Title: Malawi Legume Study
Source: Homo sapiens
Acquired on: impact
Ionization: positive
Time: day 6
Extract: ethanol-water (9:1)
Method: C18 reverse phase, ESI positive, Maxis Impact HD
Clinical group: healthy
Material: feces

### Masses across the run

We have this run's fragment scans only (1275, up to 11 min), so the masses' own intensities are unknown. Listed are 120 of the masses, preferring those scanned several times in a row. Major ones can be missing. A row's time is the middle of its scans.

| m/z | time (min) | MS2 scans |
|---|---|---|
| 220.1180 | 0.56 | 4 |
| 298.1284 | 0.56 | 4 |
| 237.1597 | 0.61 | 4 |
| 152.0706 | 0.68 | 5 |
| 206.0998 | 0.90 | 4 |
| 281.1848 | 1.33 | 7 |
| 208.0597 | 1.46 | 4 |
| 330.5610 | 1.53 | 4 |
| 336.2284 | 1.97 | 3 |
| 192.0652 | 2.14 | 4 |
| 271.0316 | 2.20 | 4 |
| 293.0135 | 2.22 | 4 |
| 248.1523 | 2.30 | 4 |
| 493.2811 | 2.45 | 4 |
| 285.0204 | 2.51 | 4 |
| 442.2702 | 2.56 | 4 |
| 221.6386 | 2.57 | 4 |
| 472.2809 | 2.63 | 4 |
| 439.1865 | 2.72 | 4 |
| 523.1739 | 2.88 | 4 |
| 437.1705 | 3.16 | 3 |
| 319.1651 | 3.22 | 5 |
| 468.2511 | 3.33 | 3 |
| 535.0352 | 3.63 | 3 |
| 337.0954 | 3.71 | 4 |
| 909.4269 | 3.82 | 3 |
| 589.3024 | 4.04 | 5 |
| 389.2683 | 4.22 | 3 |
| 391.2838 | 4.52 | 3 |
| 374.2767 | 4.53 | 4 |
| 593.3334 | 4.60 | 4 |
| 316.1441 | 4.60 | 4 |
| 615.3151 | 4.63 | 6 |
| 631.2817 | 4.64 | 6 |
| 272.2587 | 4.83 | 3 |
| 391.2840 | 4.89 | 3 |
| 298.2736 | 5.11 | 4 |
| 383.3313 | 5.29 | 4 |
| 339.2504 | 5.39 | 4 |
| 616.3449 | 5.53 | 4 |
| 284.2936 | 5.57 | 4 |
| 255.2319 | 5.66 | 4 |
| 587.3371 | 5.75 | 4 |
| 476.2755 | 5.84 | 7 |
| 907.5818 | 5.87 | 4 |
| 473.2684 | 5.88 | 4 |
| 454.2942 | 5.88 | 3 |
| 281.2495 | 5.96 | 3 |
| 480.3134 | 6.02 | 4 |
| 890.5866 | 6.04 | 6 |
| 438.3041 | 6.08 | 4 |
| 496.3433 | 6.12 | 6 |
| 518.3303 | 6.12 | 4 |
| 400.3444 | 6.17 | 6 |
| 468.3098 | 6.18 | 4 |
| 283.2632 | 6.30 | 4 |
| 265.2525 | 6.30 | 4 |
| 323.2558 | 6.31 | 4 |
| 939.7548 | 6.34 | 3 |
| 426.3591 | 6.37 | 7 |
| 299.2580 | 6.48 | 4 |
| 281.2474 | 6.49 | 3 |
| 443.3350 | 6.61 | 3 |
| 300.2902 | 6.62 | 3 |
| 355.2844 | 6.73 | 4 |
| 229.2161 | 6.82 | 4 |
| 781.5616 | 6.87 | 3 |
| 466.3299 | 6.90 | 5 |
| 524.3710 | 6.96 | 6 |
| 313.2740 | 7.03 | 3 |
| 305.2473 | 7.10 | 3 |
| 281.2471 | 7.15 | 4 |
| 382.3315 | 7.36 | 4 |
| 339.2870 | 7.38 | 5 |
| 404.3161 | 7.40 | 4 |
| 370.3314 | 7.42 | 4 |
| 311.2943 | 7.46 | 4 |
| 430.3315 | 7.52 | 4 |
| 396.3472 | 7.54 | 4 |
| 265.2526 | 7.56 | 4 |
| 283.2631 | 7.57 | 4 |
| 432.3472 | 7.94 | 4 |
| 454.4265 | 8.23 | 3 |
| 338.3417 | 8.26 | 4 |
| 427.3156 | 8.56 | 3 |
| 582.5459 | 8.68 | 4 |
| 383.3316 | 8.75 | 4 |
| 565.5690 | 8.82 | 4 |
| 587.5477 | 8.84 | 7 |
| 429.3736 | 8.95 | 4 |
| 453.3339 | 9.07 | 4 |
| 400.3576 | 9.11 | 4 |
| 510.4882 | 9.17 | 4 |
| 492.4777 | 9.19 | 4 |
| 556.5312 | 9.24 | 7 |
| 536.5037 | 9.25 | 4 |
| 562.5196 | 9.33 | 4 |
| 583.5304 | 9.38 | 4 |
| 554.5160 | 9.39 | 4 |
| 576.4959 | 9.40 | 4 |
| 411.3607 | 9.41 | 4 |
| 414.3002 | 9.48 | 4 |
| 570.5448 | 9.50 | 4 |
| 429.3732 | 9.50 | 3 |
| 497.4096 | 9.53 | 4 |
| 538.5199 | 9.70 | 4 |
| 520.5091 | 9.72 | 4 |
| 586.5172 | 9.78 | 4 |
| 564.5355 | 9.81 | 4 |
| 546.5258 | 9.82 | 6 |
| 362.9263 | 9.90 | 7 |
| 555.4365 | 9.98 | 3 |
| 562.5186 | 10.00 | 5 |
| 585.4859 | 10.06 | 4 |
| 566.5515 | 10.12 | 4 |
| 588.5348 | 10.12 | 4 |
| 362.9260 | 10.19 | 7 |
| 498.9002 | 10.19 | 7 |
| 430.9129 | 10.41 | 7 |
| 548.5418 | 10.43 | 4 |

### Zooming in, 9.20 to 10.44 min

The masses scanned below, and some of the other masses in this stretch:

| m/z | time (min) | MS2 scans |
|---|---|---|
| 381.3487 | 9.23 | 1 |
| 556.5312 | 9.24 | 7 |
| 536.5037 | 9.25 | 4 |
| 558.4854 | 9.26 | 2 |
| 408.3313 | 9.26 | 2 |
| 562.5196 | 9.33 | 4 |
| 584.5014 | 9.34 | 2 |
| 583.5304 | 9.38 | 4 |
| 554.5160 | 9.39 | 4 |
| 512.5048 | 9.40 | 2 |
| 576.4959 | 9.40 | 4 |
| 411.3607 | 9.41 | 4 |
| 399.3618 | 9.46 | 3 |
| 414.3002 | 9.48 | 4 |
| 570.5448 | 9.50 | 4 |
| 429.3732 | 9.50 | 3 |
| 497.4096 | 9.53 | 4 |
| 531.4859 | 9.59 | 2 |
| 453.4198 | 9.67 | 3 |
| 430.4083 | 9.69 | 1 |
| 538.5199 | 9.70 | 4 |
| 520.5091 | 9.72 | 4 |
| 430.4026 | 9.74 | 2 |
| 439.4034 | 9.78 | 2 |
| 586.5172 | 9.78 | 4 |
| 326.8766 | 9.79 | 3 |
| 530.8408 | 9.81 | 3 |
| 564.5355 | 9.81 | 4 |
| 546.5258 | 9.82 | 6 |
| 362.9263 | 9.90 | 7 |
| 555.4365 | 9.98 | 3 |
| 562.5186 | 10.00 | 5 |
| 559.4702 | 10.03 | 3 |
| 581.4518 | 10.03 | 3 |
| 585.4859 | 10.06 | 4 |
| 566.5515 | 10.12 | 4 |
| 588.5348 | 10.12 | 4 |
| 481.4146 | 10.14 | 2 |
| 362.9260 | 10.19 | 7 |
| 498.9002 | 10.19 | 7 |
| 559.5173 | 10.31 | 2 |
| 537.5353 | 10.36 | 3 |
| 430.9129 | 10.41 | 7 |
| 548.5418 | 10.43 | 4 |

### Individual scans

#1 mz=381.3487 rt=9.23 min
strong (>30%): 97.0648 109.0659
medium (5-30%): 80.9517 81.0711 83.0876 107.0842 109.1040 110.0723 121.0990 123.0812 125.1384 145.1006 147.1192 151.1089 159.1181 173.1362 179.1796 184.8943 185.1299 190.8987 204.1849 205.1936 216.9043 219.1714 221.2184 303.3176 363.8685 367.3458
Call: Small ions: 145.1006 C11H13+, 123.0812 C8H11O+. Formula: undetermined. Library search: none.

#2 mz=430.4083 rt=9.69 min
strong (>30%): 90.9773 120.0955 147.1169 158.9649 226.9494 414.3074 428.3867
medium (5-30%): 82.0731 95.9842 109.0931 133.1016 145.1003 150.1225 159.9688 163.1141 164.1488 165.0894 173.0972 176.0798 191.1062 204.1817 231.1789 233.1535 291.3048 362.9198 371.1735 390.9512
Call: Small ions: 147.1169 C11H15+, 133.1016 C10H13+. Formula: undetermined. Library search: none.

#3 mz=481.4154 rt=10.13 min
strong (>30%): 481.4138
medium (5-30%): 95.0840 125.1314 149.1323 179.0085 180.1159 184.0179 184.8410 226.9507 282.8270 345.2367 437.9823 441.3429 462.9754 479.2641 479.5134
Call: Small ions: 149.1323 C11H17+, 125.1314 C9H17+. Formula: undetermined. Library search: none.

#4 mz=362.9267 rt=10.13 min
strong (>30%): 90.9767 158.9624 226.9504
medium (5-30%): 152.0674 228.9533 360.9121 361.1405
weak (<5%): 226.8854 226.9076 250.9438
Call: Reads as salt cluster ion.

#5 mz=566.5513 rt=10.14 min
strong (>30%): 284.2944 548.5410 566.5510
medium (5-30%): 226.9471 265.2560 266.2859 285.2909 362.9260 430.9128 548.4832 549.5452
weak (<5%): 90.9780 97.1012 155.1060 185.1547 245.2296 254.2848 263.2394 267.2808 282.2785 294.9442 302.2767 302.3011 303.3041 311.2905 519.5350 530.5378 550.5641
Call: Probably Cer 36:1;O2, C36H71NO3, as [M+H]+.
Peaks: 566.5510 precursor | 548.5410 C36H70NO2+ (H2O lost) | 303.3041 C22H39+ | 284.2944 C18H38NO+ | 282.2785 C18H36NO+ | 266.2859 C18H36N+ | 254.2848 C17H36N+ | 185.1547 C11H21O2+ | 155.1060 C9H15O2+ | 97.1012 C7H13+

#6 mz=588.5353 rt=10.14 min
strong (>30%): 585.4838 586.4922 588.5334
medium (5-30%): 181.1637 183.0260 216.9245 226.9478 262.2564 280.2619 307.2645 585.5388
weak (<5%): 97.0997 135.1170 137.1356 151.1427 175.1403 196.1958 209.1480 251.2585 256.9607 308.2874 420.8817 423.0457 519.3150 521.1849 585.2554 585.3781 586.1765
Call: Elutes with scan 5, and the two masses fit one molecule, C36H71NO3, as [M+H]+ there and [M+Na]+ here. So this ion is probably C36H71NNaO3+.

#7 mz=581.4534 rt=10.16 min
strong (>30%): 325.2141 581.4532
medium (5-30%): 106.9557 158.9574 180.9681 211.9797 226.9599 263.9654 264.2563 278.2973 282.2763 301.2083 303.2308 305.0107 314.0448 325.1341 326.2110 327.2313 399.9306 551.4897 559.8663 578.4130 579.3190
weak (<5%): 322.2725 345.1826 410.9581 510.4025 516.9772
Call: Tentative composition C36H62NaO4+. This scan alone may not settle the call.

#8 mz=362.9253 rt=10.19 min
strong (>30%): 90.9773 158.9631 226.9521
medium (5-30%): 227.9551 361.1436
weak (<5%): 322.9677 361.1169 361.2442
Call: Reads as salt cluster ion.

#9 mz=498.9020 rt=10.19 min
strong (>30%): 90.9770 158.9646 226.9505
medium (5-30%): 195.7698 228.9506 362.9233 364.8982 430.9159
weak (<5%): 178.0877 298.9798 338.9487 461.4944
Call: Reads as salt cluster ion.

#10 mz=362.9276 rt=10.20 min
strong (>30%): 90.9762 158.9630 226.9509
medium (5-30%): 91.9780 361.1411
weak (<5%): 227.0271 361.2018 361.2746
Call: Reads as salt cluster ion.

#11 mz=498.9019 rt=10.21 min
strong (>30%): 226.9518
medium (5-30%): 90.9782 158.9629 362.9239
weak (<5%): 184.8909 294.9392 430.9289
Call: Reads as salt cluster ion.

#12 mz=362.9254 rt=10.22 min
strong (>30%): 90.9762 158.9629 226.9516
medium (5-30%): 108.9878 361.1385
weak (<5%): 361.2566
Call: Reads as salt cluster ion.

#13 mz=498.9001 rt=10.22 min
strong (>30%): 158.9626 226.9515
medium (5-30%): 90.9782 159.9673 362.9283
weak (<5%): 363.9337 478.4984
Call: Reads as salt cluster ion.

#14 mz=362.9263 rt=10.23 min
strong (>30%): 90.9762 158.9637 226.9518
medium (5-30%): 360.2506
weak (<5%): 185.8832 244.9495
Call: Reads as salt cluster ion.

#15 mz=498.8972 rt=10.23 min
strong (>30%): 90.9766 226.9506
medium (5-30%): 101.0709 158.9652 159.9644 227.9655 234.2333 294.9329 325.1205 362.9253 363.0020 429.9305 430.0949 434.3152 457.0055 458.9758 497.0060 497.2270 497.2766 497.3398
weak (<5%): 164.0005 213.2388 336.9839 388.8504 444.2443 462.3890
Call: Reads as salt cluster ion.

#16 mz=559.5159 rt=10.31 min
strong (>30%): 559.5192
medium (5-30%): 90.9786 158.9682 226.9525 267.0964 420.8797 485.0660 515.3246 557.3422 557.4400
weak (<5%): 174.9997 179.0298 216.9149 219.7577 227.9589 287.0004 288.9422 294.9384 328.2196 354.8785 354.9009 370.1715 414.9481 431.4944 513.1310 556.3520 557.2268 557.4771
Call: Tentative composition C34H68N2NaO2+. This ion alone may not settle the call.

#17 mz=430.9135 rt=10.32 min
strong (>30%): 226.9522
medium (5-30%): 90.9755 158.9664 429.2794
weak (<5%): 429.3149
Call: Reads as salt cluster ion.

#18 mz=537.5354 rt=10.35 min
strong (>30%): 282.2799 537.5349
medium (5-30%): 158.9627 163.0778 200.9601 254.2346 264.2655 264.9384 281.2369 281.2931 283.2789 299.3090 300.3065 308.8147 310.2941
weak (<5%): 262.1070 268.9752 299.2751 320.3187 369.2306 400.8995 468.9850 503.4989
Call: C34H69N2O2+; most likely C34H68N2O2 as [M+H]+. No structure assigned. This scan alone may not settle the call.
Peaks: 537.5349 precursor | 282.2799 C18H36NO+
Ranked candidates for C34H68N2O2 [M+H]+: 0.31 N-[2-(hexadecanoylamino)ethyl]hexadecanamide, CCCCCCCCCCCCCCCC(=O)NCCNC(=O)CCCCCCCCCCCCCCC | 0.04 2-hexyl-N-[2-(2-hexyldecanoylamino)ethyl]decanamide, CCCCCCCCC(CCCCCC)C(=O)NCCNC(=O)C(CCCCCC)CCCCCCCC | 0.65 not listed

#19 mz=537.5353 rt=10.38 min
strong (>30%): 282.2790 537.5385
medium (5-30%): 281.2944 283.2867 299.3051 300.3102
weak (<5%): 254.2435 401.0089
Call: [M+H]+ of C34H68N2O2; a weak lead is N-[2-(hexadecanoylamino)ethyl]hexadecanamide, CCCCCCCCCCCCCCCC(=O)NCCNC(=O)CCCCCCCCCCCCCCC or something close to it. This scan alone may not settle the call.
Peaks: 537.5385 precursor | 299.3051 C18H39N2O+ | 282.2790 C18H36NO+ | 281.2944 C18H37N2+

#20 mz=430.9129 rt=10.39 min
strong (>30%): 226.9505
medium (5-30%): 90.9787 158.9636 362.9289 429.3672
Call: Reads as salt cluster ion.

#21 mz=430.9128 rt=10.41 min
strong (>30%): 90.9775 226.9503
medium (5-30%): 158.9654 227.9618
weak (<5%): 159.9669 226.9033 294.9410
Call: Reads as salt cluster ion.

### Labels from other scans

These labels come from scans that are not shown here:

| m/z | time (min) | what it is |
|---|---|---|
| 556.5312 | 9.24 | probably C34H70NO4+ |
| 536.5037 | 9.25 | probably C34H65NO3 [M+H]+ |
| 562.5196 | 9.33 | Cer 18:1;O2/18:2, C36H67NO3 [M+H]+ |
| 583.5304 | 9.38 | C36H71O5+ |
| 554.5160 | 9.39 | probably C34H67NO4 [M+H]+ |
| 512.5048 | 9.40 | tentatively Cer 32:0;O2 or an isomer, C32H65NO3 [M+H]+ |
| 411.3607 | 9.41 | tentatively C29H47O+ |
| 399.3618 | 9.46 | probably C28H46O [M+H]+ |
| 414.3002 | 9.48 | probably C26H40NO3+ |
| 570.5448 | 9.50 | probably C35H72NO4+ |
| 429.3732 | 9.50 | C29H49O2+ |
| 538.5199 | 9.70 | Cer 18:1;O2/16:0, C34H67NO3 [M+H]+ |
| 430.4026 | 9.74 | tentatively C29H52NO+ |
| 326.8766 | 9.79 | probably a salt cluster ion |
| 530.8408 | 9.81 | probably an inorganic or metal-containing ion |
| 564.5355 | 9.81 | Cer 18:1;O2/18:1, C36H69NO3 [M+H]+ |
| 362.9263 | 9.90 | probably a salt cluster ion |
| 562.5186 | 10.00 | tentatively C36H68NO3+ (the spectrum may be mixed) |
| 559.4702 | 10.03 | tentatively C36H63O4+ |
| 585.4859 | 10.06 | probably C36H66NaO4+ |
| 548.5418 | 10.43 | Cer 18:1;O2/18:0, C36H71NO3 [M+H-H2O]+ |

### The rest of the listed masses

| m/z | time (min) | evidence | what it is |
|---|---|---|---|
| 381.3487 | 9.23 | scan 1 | unassigned |
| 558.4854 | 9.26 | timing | probably [M+Na]+ of the molecule that gives 536.5037 (C34H65NO3) |
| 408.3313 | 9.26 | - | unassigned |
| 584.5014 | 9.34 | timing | probably [M+Na]+ of the molecule that gives 562.5196 (Cer 18:1;O2/18:2) |
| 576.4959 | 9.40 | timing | probably [M+Na]+ of the molecule that gives 554.5160 (C34H67NO4) |
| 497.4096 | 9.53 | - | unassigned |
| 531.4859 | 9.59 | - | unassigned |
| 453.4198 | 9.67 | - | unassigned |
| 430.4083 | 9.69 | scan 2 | unassigned |
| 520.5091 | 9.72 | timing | probably [M+H-H2O]+ of the molecule that gives 538.5199 (Cer 18:1;O2/16:0) |
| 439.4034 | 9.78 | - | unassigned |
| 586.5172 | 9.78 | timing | probably [M+Na]+ of the molecule that gives 564.5355 (Cer 18:1;O2/18:1) |
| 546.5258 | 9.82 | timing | probably [M+H-H2O]+ of the molecule that gives 564.5355 (Cer 18:1;O2/18:1) |
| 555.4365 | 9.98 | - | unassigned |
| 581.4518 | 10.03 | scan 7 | tentatively C36H62NaO4+ |
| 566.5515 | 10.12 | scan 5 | likely Cer 36:1;O2, C36H71NO3 [M+H]+ |
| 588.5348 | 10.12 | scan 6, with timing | probably [M+Na]+ of the molecule that gives 566.5515 (likely Cer 36:1;O2) |
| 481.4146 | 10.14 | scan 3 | unassigned |
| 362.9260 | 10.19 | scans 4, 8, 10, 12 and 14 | probably a salt cluster ion |
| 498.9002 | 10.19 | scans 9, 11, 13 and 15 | probably a salt cluster ion |
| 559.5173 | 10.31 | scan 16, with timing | probably [M+Na]+ of the molecule that gives 537.5353 (tentatively N-[2-(hexadecanoylamino)ethyl]hexadecanamide or an isomer), usually a lab contaminant |
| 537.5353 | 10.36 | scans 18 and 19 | tentatively N-[2-(hexadecanoylamino)ethyl]hexadecanamide or an isomer, C34H68N2O2 [M+H]+, usually a lab contaminant |
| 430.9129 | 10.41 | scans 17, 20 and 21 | probably a salt cluster ion |

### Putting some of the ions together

- At 9.25 min, 2 masses probably come from one molecule, C34H65NO3: 536.5037 [M+H]+ and 558.4854 [M+Na]+.
- At 9.33 min, 2 masses probably come from one molecule, Cer 18:1;O2/18:2 (C36H67NO3): 562.5196 [M+H]+ and 584.5014 [M+Na]+.
- At 9.39 min, 2 masses probably come from one molecule, C34H67NO4: 554.5160 [M+H]+ and 576.4959 [M+Na]+.
- At 9.70 min, 2 masses probably come from one molecule, Cer 18:1;O2/16:0 (C34H67NO3): 538.5199 [M+H]+ and 520.5091 [M+H-H2O]+.
- At 9.81 min, 3 masses probably come from one molecule, Cer 18:1;O2/18:1 (C36H69NO3): 564.5355 [M+H]+, 586.5172 [M+Na]+ and 546.5258 [M+H-H2O]+.
- At 10.12 min, 2 masses probably come from one molecule, likely Cer 36:1;O2 (C36H71NO3): 566.5515 [M+H]+ and 588.5348 [M+Na]+.
- At 10.36 min, 2 masses probably come from one molecule, tentatively N-[2-(hexadecanoylamino)ethyl]hexadecanamide or an isomer (C34H68N2O2), usually a lab contaminant: 537.5353 [M+H]+ and 559.5173 [M+Na]+.